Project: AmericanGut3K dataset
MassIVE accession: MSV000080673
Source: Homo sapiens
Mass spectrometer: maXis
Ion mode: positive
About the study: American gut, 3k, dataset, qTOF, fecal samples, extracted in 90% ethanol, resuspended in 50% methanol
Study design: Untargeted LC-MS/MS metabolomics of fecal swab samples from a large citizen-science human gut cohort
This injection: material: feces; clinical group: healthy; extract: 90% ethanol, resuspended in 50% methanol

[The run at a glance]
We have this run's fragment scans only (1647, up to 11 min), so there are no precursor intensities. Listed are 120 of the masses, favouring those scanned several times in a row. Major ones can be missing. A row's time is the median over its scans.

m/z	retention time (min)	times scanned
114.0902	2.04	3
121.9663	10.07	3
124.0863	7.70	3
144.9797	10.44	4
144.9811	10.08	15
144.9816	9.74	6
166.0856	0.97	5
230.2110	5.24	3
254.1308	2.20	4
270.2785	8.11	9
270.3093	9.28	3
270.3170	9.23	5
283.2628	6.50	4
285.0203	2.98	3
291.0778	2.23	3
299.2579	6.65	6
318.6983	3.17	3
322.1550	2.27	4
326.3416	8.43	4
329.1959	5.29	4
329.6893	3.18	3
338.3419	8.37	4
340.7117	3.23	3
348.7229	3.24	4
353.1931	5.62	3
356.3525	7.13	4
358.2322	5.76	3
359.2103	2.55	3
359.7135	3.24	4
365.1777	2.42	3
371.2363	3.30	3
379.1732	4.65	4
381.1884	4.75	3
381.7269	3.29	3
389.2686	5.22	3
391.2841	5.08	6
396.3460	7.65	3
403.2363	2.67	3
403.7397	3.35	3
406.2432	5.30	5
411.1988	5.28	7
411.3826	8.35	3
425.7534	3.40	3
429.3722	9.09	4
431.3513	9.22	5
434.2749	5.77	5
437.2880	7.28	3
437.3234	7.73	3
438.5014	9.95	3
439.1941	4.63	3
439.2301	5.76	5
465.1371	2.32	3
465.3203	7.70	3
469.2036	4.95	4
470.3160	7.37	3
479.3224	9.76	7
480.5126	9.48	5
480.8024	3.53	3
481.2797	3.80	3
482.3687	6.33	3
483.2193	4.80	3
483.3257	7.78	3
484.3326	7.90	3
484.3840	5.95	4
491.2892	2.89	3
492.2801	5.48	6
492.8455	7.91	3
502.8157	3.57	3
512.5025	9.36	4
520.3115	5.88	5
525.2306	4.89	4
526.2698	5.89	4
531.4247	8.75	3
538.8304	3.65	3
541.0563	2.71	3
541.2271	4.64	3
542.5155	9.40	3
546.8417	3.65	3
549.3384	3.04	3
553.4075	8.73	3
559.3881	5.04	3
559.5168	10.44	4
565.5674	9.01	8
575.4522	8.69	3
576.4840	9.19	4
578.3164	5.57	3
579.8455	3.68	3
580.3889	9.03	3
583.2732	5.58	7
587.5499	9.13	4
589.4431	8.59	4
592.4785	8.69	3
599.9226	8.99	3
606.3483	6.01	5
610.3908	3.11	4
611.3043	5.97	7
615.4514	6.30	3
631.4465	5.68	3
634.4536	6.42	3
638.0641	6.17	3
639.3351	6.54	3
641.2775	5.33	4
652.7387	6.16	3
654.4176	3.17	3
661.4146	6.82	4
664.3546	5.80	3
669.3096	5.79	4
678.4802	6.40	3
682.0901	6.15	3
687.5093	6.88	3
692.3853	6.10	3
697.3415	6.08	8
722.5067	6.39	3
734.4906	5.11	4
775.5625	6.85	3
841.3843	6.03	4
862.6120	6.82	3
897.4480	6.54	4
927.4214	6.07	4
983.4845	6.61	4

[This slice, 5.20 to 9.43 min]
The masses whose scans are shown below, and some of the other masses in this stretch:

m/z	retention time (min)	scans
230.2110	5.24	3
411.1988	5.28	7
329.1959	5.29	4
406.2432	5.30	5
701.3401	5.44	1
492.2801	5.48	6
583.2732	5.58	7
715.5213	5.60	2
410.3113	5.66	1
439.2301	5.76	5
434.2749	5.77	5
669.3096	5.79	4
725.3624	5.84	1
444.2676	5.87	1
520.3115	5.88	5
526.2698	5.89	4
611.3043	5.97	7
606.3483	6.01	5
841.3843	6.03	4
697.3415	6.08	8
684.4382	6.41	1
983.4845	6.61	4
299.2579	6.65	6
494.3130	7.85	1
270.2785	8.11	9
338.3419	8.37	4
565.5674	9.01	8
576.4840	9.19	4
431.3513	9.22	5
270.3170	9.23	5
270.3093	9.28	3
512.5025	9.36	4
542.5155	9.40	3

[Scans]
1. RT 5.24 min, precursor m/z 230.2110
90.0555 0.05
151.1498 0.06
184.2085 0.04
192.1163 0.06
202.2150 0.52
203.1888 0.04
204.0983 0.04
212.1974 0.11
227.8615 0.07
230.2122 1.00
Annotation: Composition C13H28NO2+; not identified further. (p = 0.92).
Annotated peaks:
  230.2122 precursor
  202.2150 C12H28NO+ loss of CO
  90.0555 C3H8NO2+
Chance of each structure for C13H27NO2 [M+H]+:
  0.11 8-(diethylamino)octyl formate, CCN(CC)CCCCCCCCOC=O
  0.89 none of these

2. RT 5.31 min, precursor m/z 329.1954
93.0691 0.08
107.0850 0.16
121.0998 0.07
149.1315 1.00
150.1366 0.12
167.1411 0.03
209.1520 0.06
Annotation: Ion C17H29O6+, likely [M+H]+ of C17H28O6; structure open. (p = 0.90). Class: Carboxylic acids and derivatives.
Annotated peaks:
  209.1520 C13H21O2+
  149.1315 C11H17+
  107.0850 C8H11+
  93.0691 C7H9+

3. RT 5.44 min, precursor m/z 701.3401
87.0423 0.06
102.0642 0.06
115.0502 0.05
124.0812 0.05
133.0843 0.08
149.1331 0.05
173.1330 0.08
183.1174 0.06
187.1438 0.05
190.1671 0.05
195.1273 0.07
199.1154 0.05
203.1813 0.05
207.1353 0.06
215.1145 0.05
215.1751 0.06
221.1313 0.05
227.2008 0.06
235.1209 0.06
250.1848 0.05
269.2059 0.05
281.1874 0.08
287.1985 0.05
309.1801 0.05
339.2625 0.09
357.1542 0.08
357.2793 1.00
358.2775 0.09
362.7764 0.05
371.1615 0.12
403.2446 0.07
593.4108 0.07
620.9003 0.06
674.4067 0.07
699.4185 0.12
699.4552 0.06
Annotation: Low-mass fragments fit 173.1330 C13H17+, 149.1331 C11H17+.

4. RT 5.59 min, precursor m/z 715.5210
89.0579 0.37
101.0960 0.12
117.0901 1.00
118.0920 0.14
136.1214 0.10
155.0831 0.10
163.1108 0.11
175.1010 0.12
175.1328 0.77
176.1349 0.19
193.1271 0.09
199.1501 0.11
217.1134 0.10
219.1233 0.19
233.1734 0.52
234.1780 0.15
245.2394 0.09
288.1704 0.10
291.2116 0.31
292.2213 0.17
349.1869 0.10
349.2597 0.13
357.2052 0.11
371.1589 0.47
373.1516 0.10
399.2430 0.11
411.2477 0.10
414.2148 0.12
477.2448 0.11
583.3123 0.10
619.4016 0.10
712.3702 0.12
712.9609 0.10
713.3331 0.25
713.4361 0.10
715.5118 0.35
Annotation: Composition C36H75O13+; not identified further. (p = 0.91). Class: Organooxygen compounds.
Annotated peaks:
  715.5118 precursor
  357.2052 C22H29O4+
  349.2597 C18H37O6+
  349.1869 C16H29O8+
  291.2116 C22H27+
  233.1734 C12H25O4+
  219.1233 C10H19O5+
  175.1328 C9H19O3+
  163.1108 C11H15O+
  117.0901 C6H13O2+
  101.0960 C6H13O+
Chance of each structure for C36H74O13 [M+H]+:
  0.19 OCCCOCCCOCCCOCCCOCCCOCCCOCCCOCCCOCCCOCCCOCCCOCCCO
  0.17 PPG (12), CC(O)COC(C)COC(C)COC(C)COC(C)COC(C)COC(C)COC(C)COC(C)COC(C)COC(C)COC(C)CO
  0.13 COCCOCCCOCCCOCCCOCCCOCCCOCCCOCCCOCCCOCCCOCCCOCCCO
  0.03 COCCCOCCCOCC(CCOCCCOCCCO)(CCOCCCOCCCOCCCO)COCCCOCCCOC
  0.48 none of these

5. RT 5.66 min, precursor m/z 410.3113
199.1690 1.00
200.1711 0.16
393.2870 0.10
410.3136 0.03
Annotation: Ion C20H44NO7+, likely [M+NH4]+ of C20H40O7; structure open. (p = 0.99).
Annotated peaks:
  410.3136 precursor
  199.1690 C12H23O2+
Chance of each structure for C20H40O7 [M+NH4]+:
  0.41 CCCCCCCCCC(=O)OCCOCCOCCOCCOCCO
  0.59 none of these

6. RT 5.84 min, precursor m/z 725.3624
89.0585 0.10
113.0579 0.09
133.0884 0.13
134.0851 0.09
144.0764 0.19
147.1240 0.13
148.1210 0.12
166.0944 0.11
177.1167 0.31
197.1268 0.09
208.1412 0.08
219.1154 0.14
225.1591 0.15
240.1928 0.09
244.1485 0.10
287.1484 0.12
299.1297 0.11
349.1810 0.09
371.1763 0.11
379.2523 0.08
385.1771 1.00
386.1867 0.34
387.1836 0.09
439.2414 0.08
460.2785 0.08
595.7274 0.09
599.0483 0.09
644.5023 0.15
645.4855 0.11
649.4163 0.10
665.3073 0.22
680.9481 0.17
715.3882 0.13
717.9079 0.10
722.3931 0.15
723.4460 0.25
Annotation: Low-mass fragments fit 147.1240 C5H15N4O+, 89.0585 C4H9O2+.

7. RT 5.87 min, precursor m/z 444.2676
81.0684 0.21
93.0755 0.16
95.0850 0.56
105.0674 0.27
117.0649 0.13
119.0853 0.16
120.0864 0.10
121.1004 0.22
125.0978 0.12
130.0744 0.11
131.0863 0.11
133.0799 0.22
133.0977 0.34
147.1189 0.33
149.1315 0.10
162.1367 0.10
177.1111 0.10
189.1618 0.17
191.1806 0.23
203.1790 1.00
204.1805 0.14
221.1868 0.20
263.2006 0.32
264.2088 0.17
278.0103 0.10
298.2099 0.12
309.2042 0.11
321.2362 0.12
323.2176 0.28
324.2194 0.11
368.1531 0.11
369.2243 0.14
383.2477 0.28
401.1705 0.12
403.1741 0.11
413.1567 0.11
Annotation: Precursor loses C6H10O4 to 298.2099. Low-mass fragments fit 149.1315 C11H17+, 121.1004 C9H13+, 119.0853 C9H11+, 117.0649 C4H9N2O2+, 95.0850 C7H11+.

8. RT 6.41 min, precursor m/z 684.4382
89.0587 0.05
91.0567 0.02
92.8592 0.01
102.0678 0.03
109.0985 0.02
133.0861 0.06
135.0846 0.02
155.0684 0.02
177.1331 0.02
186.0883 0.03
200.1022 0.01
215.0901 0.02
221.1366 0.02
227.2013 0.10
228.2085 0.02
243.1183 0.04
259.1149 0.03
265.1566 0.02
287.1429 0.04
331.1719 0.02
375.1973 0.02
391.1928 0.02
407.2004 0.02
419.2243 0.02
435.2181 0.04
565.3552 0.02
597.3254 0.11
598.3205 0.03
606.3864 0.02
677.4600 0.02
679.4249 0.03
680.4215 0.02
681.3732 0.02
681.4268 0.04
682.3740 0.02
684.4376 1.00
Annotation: Low-mass fragments fit 89.0587 C4H9O2+. Commonly read as 89.0587 (polyethylene glycol unit), though other structures fit.

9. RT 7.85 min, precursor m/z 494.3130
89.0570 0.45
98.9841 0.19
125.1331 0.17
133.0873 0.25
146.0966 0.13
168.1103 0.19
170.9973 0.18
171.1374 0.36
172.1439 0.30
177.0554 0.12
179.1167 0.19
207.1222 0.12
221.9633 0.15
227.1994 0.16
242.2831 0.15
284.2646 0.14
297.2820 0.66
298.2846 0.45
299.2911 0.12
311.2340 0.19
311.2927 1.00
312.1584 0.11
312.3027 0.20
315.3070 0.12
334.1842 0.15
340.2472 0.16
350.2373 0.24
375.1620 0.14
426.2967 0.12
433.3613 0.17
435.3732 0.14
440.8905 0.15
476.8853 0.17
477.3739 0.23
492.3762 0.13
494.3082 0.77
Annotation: Low-mass fragments fit 146.0966 C10H12N+, 125.1331 C9H17+.

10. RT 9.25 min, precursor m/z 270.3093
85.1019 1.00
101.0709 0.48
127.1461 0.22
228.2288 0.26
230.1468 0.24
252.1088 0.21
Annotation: Not annotated.

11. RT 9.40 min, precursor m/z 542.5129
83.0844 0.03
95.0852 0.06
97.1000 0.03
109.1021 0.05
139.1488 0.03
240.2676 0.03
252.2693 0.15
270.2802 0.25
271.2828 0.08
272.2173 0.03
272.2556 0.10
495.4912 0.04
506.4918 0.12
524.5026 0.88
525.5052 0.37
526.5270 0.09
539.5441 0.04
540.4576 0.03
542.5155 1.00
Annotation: Ion C33H68NO4+, likely [M+H]+ of C33H67NO4; structure open. (p = 0.96).
Annotated peaks:
  542.5155 precursor
  524.5026 C33H66NO3+ loss of H2O
  506.4918 C33H64NO2+ loss of 2 H2O
  270.2802 C17H36NO+
  252.2693 C17H34N+
  95.0852 C7H11+

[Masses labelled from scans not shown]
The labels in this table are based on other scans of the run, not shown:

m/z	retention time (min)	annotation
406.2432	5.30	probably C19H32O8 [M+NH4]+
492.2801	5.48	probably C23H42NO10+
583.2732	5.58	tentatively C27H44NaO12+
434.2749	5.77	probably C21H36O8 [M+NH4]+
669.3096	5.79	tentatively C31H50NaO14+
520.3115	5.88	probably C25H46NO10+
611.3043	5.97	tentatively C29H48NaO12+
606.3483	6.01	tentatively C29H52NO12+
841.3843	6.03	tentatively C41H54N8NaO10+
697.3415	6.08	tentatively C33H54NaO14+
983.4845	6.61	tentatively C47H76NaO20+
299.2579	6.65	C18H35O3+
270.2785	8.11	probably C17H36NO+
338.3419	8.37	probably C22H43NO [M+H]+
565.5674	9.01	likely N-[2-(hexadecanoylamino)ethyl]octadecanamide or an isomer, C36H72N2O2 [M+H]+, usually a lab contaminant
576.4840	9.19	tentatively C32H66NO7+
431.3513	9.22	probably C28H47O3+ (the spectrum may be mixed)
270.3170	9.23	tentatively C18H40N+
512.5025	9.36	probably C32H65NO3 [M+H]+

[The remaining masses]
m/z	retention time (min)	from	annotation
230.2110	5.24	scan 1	C13H28NO2+
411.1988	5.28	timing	probably [M+Na]+ of the molecule that gives 406.2432 (C19H32O8)
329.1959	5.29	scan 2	probably C17H28O6 [M+H]+
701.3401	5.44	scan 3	unknown
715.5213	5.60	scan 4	C36H75O13+
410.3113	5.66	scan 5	probably C20H40O7 [M+NH4]+
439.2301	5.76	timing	probably [M+Na]+ of the molecule that gives 434.2749 (C21H36O8)
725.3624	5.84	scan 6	unknown
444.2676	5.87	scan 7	unknown
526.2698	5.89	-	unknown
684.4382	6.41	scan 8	unknown
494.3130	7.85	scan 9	unknown
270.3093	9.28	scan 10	unknown
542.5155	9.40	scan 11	probably C33H67NO4 [M+H]+

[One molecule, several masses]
- At 5.30 min, 2 masses probably come from one molecule, C19H32O8: 406.2432 [M+NH4]+ and 411.1988 [M+Na]+.
- At 5.77 min, 2 masses probably come from one molecule, C21H36O8: 434.2749 [M+NH4]+ and 439.2301 [M+Na]+.